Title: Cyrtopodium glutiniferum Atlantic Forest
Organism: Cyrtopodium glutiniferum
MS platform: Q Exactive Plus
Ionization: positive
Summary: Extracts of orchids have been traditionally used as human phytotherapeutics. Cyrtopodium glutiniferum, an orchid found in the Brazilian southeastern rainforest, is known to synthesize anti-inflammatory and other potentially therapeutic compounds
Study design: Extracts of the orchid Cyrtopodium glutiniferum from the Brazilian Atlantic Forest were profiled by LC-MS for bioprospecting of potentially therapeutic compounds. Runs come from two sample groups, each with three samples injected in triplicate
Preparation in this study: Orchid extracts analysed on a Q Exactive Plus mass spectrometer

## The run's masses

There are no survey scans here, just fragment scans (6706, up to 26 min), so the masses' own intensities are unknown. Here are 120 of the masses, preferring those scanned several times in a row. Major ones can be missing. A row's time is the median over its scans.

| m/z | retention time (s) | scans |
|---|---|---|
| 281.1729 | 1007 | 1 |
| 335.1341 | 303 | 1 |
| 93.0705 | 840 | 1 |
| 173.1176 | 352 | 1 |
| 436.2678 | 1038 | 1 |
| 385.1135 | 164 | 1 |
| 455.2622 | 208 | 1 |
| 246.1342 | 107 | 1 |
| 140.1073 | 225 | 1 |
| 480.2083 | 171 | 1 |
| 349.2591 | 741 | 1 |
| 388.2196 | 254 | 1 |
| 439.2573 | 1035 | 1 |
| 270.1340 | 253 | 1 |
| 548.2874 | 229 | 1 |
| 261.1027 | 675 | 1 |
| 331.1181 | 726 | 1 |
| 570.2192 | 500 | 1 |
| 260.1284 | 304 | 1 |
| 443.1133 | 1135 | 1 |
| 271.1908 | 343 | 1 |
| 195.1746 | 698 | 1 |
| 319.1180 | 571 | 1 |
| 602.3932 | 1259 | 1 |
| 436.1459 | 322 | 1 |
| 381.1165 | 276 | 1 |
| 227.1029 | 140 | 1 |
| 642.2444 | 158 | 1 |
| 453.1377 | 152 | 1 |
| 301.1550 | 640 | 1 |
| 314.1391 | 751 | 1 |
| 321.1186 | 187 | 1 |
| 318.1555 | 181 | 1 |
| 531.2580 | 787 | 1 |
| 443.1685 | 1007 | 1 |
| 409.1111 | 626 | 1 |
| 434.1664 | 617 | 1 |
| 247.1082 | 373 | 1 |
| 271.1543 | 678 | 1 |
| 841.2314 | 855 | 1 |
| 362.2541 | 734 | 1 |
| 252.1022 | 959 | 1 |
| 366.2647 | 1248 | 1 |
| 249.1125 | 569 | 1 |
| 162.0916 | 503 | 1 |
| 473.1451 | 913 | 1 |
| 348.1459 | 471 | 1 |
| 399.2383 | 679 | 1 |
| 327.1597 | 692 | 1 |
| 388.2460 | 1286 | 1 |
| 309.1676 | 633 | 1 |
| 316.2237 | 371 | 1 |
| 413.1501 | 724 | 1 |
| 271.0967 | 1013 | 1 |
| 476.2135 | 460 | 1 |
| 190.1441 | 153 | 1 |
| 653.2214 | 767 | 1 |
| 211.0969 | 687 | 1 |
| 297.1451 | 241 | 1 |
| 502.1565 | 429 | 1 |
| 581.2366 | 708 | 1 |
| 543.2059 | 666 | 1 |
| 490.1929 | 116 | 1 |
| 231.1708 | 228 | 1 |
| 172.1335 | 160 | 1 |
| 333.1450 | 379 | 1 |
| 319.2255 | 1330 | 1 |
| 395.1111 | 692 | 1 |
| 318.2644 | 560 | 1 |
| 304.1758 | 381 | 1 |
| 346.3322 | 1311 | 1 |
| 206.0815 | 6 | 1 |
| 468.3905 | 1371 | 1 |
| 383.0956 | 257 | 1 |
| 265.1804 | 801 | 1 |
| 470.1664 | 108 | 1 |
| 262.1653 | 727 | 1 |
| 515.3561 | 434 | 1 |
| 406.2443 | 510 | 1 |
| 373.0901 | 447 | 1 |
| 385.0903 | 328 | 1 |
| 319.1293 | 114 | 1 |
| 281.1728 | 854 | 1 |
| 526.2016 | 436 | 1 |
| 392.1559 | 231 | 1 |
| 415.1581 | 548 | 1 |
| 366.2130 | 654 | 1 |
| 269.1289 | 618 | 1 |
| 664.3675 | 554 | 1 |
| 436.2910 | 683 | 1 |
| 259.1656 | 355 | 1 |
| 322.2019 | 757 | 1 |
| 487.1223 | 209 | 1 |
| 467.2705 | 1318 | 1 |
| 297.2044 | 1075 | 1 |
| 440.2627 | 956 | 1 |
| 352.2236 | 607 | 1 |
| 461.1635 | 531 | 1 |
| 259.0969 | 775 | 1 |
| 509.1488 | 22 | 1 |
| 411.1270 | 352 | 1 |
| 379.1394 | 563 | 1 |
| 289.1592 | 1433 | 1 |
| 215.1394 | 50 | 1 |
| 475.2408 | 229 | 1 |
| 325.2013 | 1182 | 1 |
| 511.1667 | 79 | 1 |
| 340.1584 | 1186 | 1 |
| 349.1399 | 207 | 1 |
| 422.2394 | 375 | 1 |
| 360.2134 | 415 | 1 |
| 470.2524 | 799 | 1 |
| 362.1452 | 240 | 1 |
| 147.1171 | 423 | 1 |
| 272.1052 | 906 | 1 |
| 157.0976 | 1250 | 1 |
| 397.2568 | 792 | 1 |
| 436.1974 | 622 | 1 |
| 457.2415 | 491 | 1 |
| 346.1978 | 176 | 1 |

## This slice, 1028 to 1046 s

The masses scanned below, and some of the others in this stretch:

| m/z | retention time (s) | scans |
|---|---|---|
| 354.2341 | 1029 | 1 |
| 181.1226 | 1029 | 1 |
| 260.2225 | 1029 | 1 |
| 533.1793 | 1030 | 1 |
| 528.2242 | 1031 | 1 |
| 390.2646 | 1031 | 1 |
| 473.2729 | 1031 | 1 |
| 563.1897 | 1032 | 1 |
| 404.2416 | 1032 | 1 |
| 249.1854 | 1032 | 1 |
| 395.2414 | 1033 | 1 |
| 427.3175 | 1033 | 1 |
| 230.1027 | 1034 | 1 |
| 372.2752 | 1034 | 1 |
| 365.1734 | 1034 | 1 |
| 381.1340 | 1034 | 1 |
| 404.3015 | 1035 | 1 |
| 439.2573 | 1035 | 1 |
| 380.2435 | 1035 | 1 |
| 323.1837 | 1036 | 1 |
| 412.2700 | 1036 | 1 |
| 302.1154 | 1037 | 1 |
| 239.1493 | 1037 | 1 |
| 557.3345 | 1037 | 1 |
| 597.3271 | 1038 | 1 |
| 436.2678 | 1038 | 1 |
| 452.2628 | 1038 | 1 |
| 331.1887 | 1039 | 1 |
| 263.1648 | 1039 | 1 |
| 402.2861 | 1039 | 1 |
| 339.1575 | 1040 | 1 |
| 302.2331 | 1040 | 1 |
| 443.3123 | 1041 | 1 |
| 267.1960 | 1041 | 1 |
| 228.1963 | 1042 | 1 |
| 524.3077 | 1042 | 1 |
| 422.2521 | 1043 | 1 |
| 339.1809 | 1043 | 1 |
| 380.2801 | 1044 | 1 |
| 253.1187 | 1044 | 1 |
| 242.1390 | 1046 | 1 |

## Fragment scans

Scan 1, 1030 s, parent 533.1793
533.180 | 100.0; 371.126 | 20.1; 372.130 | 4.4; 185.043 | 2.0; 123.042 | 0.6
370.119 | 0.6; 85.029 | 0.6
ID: Best ion formula, uncertain: C28H30NaO9+. (p = 0.68).
Assigned peaks: m/z 185.043 C6H10NaO5+ | m/z 371.126 C22H20NaO4+ (loss of C6H10O5) | m/z 533.180 precursor

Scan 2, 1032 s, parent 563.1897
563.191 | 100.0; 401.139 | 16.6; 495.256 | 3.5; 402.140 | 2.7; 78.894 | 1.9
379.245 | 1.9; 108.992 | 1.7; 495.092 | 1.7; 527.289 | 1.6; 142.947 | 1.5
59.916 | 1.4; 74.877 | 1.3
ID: Best ion formula, uncertain: C29H32NaO10+. (p = 0.72).
Assigned peaks: m/z 401.139 C23H22NaO5+ (loss of C6H10O5) | m/z 563.191 precursor

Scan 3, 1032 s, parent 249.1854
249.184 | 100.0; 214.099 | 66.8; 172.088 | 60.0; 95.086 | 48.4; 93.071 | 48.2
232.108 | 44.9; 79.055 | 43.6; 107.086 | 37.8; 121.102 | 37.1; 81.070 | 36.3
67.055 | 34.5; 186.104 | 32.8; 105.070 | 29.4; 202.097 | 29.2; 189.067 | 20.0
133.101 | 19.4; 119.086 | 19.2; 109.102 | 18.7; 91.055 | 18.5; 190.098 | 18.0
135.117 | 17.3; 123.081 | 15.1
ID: Fragments with one fitting formula: 135.117 C10H15+, 123.081 C8H11O+, 121.102 C9H13+, 119.086 C9H11+, 109.102 C8H13+, 107.086 C8H11+, 105.070 C8H9+, 95.086 C7H11+, 93.071 C7H9+, 91.055 C7H7+, 81.070 C6H9+, 79.055 C6H7+, 67.055 C5H7+. Often a marker: 91.055 (benzyl or tropylium); isomers are possible.

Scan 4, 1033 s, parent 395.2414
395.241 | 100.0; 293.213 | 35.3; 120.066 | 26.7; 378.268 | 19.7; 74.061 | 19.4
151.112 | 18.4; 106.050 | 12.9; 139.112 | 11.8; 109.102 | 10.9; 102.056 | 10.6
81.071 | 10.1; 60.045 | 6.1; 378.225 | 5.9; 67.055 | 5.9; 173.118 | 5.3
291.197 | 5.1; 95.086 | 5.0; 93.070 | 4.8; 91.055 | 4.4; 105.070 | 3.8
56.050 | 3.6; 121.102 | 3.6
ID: Fragments with one fitting formula: 173.118 C9H17O3+, 151.112 C10H15O+, 121.102 C9H13+, 120.066 C4H10NO3+, 109.102 C8H13+, 106.050 C3H8NO3+, 105.070 C8H9+, 102.056 C4H8NO2+, 95.086 C7H11+, 93.070 C7H9+, 91.055 C7H7+, 81.071 C6H9+.

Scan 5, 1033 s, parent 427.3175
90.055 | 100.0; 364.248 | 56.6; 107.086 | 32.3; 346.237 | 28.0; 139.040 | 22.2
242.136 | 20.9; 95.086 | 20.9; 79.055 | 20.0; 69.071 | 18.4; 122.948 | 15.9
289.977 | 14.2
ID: Best ion formula, uncertain: C23H43N2O5+. (p = 0.73).
Assigned peaks: m/z 69.071 C5H9+ | m/z 79.055 C6H7+ | m/z 90.055 C3H8NO2+ | m/z 95.086 C7H11+ | m/z 107.086 C8H11+ | m/z 139.040 C7H7O3+

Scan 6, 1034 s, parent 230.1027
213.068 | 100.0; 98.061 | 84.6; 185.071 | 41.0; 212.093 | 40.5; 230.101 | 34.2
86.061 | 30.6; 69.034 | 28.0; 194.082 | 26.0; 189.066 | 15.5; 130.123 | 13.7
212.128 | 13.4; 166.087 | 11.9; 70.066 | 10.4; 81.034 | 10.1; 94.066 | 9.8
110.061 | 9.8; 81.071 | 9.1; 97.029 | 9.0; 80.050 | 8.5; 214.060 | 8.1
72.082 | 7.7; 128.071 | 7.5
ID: Ion formula C10H16NO5+; adduct and structure open. (p = 0.99).
Assigned peaks: m/z 69.034 C4H5O+ (loss of C6H11NO4) | m/z 70.066 C4H8N+ (loss of C6H8O5) | m/z 72.082 C4H10N+ (loss of C6H6O5) | m/z 80.050 C5H6N+ (loss of C5H10O5) | m/z 81.034 C5H5O+ (loss of C5H11NO4) | m/z 81.071 C6H9+ (loss of C4H7NO5) | m/z 86.061 C4H8NO+ (loss of C6H8O4) | m/z 94.066 C6H8N+ (loss of C4H8O5) | m/z 97.029 C5H5O2+ (loss of C5H11NO3) | m/z 98.061 C5H8NO+ (loss of C5H8O4) | m/z 110.061 C6H8NO+ (loss of C4H8O4) | m/z 128.071 C6H10NO2+ (loss of C4H6O3) | m/z 130.123 C7H16NO+ (loss of C3O4) | m/z 166.087 C9H12NO2+ (loss of CH2O2 + H2O) | m/z 194.082 C10H12NO3+ (loss of 2 H2O) | m/z 212.093 C10H14NO4+ (loss of H2O) | m/z 230.101 precursor

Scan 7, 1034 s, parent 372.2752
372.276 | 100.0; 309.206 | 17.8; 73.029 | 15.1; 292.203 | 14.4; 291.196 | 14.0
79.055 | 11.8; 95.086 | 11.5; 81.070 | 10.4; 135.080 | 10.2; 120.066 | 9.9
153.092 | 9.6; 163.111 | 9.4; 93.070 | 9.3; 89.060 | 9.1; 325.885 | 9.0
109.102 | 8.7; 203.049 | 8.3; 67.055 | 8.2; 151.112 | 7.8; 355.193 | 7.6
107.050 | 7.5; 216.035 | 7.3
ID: Best ion formula, uncertain: C20H38NO5+. This scan alone may not settle the call. (p = 0.87).
Assigned peaks: m/z 67.055 C5H7+ | m/z 73.029 C3H5O2+ | m/z 79.055 C6H7+ | m/z 81.070 C6H9+ | m/z 93.070 C7H9+ | m/z 95.086 C7H11+ | m/z 107.050 C7H7O+ | m/z 109.102 C8H13+ | m/z 120.066 C4H10NO3+ | m/z 135.080 C9H11O+ | m/z 151.112 C10H15O+ | m/z 153.092 C9H13O2+ | m/z 291.196 C18H27O3+ | m/z 372.276 precursor
Candidates, with the chance of each: PGD1, CCCCCC(O)C=CC1C(=O)CC(O)C1CCCCCCC(=O)O as [M+NH4]+, p=0.07 | 2-(pentadecanoylamino)pentanedioic acid, CCCCCCCCCCCCCCC(=O)NC(CCC(=O)O)C(=O)O as [M+H]+ (in silico), p=0.04 | something else, p=0.89

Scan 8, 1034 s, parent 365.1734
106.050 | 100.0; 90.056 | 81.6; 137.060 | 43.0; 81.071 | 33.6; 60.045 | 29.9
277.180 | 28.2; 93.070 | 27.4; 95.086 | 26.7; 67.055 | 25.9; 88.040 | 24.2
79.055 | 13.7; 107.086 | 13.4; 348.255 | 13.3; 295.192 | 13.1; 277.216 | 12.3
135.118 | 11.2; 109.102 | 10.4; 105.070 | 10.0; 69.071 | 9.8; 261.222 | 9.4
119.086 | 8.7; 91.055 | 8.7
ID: Ion formula C18H30KO5+; adduct and structure open. This ion alone may not settle the call.

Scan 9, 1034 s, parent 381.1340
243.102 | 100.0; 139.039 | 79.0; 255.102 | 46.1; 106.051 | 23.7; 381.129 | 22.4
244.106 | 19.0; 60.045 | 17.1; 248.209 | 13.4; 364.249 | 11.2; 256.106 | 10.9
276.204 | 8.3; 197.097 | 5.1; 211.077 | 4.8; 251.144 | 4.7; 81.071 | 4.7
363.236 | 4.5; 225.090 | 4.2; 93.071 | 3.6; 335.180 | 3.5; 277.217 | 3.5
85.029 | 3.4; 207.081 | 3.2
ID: Fragments with one fitting formula: 139.039 C7H7O3+, 106.051 C3H8NO3+.

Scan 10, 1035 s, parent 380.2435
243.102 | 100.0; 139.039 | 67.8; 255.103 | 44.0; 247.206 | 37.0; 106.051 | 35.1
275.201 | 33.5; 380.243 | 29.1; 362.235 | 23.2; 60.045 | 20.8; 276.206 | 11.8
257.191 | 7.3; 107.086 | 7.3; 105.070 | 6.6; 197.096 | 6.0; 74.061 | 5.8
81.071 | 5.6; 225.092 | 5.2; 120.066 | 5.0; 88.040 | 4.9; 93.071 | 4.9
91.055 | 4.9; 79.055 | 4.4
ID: Best ion formula, uncertain: C21H34NO5+.

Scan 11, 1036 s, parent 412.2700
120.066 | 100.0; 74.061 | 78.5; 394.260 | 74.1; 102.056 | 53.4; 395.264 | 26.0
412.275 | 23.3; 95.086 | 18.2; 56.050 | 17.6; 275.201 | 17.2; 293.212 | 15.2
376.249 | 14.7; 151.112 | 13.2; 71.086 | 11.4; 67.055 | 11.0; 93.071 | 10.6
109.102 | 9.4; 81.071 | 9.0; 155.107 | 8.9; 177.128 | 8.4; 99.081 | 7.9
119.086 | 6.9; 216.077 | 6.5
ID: Ion C22H38NO6+, likely [M+H]+ of C22H37NO6; structure open. (p = 0.80). Class: Carboxylic acids and derivatives.
Assigned peaks: m/z 56.050 C3H6N+ | m/z 67.055 C5H7+ | m/z 71.086 C5H11+ | m/z 74.061 C3H8NO+ | m/z 81.071 C6H9+ | m/z 93.071 C7H9+ | m/z 95.086 C7H11+ | m/z 99.081 C6H11O+ | m/z 102.056 C4H8NO2+ | m/z 109.102 C8H13+ | m/z 119.086 C9H11+ | m/z 120.066 C4H10NO3+ | m/z 151.112 C10H15O+ | m/z 155.107 C9H15O2+ | m/z 177.128 C12H17O+ | m/z 275.201 C18H27O2+ (loss of C4H11NO4) | m/z 376.249 C22H34NO4+ (loss of 2 H2O) | m/z 394.260 C22H36NO5+ (loss of H2O) | m/z 412.275 precursor

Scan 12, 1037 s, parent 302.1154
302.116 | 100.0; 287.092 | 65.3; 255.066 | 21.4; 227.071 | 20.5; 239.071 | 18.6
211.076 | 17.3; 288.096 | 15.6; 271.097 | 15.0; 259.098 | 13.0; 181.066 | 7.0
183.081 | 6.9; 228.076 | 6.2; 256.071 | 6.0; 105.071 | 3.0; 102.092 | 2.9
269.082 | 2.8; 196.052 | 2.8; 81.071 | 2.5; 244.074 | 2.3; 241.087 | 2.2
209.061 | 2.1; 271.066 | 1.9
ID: Likely metal adduct ion. (p = 0.55)

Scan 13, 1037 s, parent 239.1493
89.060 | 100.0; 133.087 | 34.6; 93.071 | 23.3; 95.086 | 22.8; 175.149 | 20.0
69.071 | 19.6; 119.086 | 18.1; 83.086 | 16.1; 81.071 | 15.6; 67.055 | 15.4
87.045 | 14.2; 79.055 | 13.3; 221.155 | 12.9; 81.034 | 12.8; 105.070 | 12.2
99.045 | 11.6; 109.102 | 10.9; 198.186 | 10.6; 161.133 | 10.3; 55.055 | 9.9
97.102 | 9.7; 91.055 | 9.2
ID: Ion C10H23O6+, likely [M+H]+ of C10H22O6; structure open. (p = 0.71).
Assigned peaks: m/z 55.055 C4H7+ | m/z 67.055 C5H7+ | m/z 69.071 C5H9+ | m/z 79.055 C6H7+ | m/z 81.034 C5H5O+ | m/z 81.071 C6H9+ | m/z 83.086 C6H11+ | m/z 87.045 C4H7O2+ | m/z 89.060 C4H9O2+ (loss of C6H14O4) | m/z 91.055 C7H7+ | m/z 93.071 C7H9+ | m/z 95.086 C7H11+ | m/z 97.102 C7H13+ | m/z 99.045 C5H7O2+ | m/z 105.070 C8H9+ | m/z 109.102 C8H13+ | m/z 119.086 C9H11+ | m/z 133.087 C6H13O3+ (loss of C4H10O3)
Candidates for C10H22O6 [M+H]+, with the chance of each: pentaethylene glycol, OCCOCCOCCOCCOCCO, p=0.19 | something else, p=0.81

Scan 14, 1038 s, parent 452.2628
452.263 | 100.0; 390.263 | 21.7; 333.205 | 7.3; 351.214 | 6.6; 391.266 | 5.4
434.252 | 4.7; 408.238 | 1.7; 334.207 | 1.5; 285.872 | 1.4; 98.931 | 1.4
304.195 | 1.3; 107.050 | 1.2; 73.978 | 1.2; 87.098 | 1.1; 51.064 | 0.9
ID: Best ion formula, uncertain: C22H39NNaO7+. This ion alone may not settle the call. (p = 0.84).
Assigned peaks: m/z 107.050 C7H7O+ | m/z 333.205 C18H30NaO4+ (loss of C4H9NO3) | m/z 390.263 C21H37NNaO4+ (loss of CH2O3) | m/z 408.238 C20H35NNaO6+ (loss of C2H4O) | m/z 452.263 precursor

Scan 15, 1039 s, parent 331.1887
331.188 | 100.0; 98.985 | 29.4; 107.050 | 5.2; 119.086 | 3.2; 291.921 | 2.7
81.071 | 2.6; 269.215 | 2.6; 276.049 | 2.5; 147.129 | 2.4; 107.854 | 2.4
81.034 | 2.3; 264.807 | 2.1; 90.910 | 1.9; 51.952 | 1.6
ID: Best ion formula, uncertain: C18H28NaO4+. (p = 0.70).
Assigned peaks: m/z 81.034 C5H5O+ | m/z 81.071 C6H9+ | m/z 107.050 C7H7O+ | m/z 119.086 C9H11+ | m/z 331.188 precursor

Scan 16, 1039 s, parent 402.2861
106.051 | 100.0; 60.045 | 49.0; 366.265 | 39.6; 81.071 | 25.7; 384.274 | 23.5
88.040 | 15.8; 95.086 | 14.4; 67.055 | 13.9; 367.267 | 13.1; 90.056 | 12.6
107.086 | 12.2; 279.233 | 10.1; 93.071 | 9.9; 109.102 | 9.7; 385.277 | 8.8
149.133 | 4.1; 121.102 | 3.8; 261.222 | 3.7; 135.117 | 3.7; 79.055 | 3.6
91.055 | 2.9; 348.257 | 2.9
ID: Ion C21H40NO6+, likely [M+H]+ of C21H39NO6; structure open. (p = 0.73).
Assigned peaks: m/z 60.045 C2H6NO+ | m/z 67.055 C5H7+ | m/z 81.071 C6H9+ | m/z 88.040 C3H6NO2+ | m/z 90.056 C3H8NO2+ | m/z 93.071 C7H9+ | m/z 95.086 C7H11+ | m/z 106.051 C3H8NO3+ | m/z 107.086 C8H11+ | m/z 109.102 C8H13+ | m/z 149.133 C11H17+ | m/z 279.233 C18H31O2+ (loss of C3H9NO4) | m/z 366.265 C21H36NO4+ (loss of 2 H2O)

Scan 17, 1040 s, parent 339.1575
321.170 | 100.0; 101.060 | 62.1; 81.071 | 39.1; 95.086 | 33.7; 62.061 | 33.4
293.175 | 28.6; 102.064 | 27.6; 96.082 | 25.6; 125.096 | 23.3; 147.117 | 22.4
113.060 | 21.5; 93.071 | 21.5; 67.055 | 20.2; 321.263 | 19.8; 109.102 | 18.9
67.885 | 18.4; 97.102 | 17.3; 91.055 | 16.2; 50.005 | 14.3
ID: Fragments with one fitting formula: 125.096 C8H13O+, 113.060 C6H9O2+, 101.060 C5H9O2+, 96.082 C6H10N+, 95.086 C7H11+, 93.071 C7H9+, 91.055 C7H7+, 81.071 C6H9+, 67.055 C5H7+. Often a marker: 91.055 (benzyl or tropylium); isomers are possible.

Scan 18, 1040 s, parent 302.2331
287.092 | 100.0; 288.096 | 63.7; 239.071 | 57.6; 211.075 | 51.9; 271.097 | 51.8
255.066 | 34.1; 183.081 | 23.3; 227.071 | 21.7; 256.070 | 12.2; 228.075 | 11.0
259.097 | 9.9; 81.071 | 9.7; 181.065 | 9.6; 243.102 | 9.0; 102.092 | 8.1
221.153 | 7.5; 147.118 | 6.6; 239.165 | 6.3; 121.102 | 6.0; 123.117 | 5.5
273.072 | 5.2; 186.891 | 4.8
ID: Fragments with one fitting formula: 102.092 C5H12NO+, 81.071 C6H9+.

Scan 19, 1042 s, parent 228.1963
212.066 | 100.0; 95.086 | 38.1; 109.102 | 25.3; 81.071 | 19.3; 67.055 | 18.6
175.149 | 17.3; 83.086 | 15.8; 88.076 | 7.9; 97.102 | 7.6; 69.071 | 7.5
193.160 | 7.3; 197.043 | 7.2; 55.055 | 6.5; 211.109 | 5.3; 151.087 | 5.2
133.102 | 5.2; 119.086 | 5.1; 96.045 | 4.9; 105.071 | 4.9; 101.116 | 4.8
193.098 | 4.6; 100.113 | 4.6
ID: Ion formula C13H26NO2+; adduct and structure open. (p = 1.00).
Assigned peaks: m/z 55.055 C4H7+ (loss of C9H19NO2) | m/z 67.055 C5H7+ (loss of C8H19NO2) | m/z 69.071 C5H9+ (loss of C8H17NO2) | m/z 81.071 C6H9+ (loss of C7H17NO2) | m/z 83.086 C6H11+ (loss of C7H15NO2) | m/z 88.076 C4H10NO+ (loss of C9H16O) | m/z 95.086 C7H11+ (loss of C6H15NO2) | m/z 96.045 C5H6NO+ | m/z 97.102 C7H13+ (loss of C6H13NO2) | m/z 100.113 C6H14N+ (loss of C7H12O2) | m/z 105.071 C8H9+ | m/z 109.102 C8H13+ (loss of C5H13NO2) | m/z 119.086 C9H11+ | m/z 133.102 C10H13+ | m/z 175.149 C13H19+ (loss of 2 H2O + NH3) | m/z 193.160 C13H21O+ (loss of H2O + NH3)

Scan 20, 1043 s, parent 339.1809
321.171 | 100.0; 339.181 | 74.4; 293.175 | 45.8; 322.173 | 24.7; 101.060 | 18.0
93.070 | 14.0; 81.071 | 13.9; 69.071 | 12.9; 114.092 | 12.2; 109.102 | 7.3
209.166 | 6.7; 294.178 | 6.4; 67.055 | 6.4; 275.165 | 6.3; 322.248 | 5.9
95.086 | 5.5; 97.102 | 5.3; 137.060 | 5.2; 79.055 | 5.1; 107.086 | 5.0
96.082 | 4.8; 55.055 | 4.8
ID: Best ion formula, uncertain: C18H27O6+. The call may need more than this one scan. (p = 0.71).
Assigned peaks: m/z 55.055 C4H7+ | m/z 67.055 C5H7+ | m/z 69.071 C5H9+ | m/z 79.055 C6H7+ | m/z 81.071 C6H9+ | m/z 93.070 C7H9+ | m/z 95.086 C7H11+ | m/z 97.102 C7H13+ | m/z 101.060 C5H9O2+ | m/z 107.086 C8H11+ | m/z 109.102 C8H13+ | m/z 137.060 C8H9O2+ | m/z 275.165 C17H23O3+ (loss of CH2O2 + H2O) | m/z 293.175 C17H25O4+ (loss of CH2O2) | m/z 321.171 C18H25O5+ (loss of H2O) | m/z 339.181 precursor
Candidates for C18H26O6 [M+H]+, with the chance of each: bis(3-hydroxy-2,2-dimethylpropyl) benzene-1,4-dicarboxylate, CC(C)(CO)COC(=O)c1ccc(C(=O)OCC(C)(C)CO)cc1, p=0.18 | bis(5-hydroxypentyl) benzene-1,4-dicarboxylate, O=C(OCCCCCO)c1ccc(C(=O)OCCCCCO)cc1, p=0.12 | something else, p=0.70

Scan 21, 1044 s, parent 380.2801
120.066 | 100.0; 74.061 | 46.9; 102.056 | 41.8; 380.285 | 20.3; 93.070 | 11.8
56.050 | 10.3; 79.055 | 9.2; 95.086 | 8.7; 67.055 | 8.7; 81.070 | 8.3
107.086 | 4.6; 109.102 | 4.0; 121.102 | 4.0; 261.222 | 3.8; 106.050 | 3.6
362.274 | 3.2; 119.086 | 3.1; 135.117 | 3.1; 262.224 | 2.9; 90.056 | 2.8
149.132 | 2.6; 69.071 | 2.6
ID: Ion C22H38NO4+, likely [M+H]+ of C22H37NO4; structure open. (p = 0.97). Class: Carboxylic acids and derivatives.
Assigned peaks: m/z 56.050 C3H6N+ | m/z 67.055 C5H7+ | m/z 74.061 C3H8NO+ | m/z 79.055 C6H7+ | m/z 81.070 C6H9+ | m/z 93.070 C7H9+ | m/z 95.086 C7H11+ | m/z 102.056 C4H8NO2+ | m/z 107.086 C8H11+ | m/z 109.102 C8H13+ | m/z 120.066 C4H10NO3+ | m/z 121.102 C9H13+ | m/z 380.285 precursor

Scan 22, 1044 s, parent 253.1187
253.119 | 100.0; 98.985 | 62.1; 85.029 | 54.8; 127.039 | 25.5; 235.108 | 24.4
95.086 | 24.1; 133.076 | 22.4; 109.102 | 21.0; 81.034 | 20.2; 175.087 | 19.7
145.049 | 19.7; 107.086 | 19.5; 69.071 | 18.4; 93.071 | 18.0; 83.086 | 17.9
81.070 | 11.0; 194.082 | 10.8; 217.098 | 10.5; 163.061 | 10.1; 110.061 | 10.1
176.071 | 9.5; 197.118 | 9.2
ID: Losses from the precursor: H2O to 235.108, 2 H2O to 217.098. Fragments with one fitting formula: 133.076 C8H9N2+, 127.039 C6H7O3+, 110.061 C6H8NO+, 109.102 C8H13+, 107.086 C8H11+, 95.086 C7H11+, 93.071 C7H9+, 85.029 C4H5O2+, 83.086 C6H11+, 81.070 C6H9+, 81.034 C5H5O+, 69.071 C5H9+.

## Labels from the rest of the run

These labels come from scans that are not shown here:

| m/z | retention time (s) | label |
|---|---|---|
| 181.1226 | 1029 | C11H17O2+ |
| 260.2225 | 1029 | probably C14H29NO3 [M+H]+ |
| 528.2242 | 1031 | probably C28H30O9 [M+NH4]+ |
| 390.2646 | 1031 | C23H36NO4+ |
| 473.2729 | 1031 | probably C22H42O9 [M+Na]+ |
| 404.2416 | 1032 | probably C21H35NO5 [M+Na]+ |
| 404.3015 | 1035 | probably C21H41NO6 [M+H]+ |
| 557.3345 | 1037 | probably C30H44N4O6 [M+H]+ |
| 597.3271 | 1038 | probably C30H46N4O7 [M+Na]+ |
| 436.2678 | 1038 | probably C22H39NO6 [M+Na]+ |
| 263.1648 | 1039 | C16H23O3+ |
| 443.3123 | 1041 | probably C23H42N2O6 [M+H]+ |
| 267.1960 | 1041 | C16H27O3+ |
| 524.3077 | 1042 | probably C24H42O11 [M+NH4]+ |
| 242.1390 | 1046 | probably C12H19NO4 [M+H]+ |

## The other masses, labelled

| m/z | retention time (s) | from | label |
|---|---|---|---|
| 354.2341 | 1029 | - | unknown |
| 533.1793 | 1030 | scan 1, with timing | probably [M+Na]+ of the molecule that gives 528.2242 (C28H30O9) |
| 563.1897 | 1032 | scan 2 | tentatively C29H32NaO10+ |
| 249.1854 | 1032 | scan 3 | unknown |
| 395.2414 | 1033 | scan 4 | unknown |
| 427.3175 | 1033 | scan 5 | tentatively C23H43N2O5+ |
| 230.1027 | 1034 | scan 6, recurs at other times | C10H16NO5+ (perhaps background, or a peak's tail) |
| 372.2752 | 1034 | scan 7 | tentatively C20H38NO5+ |
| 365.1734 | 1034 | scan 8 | probably C18H30KO5+ |
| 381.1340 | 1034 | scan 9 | unknown |
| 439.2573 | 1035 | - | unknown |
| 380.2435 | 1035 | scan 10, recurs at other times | tentatively C21H34NO5+ (perhaps background, or a peak's tail) |
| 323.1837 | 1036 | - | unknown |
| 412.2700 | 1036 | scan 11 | probably C22H37NO6 [M+H]+ |
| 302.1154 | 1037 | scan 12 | probably a metal adduct ion |
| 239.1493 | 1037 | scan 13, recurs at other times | probably C10H22O6 [M+H]+ (perhaps background, or a peak's tail) |
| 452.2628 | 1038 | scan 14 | tentatively C22H39NNaO7+ |
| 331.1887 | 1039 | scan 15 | tentatively C18H28NaO4+ |
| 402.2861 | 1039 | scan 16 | probably C21H39NO6 [M+H]+ |
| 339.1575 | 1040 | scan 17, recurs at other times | unknown (perhaps background, or a peak's tail) |
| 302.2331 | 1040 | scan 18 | unknown |
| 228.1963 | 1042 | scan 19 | C13H26NO2+ |
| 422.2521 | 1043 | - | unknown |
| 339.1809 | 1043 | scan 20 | tentatively C18H27O6+ |
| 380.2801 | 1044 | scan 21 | probably C22H37NO4 [M+H]+ |
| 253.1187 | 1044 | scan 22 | unknown |

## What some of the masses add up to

- At 1031 s, 2 masses probably come from one molecule, C28H30O9: 528.2242 [M+NH4]+ and 533.1793 [M+Na]+.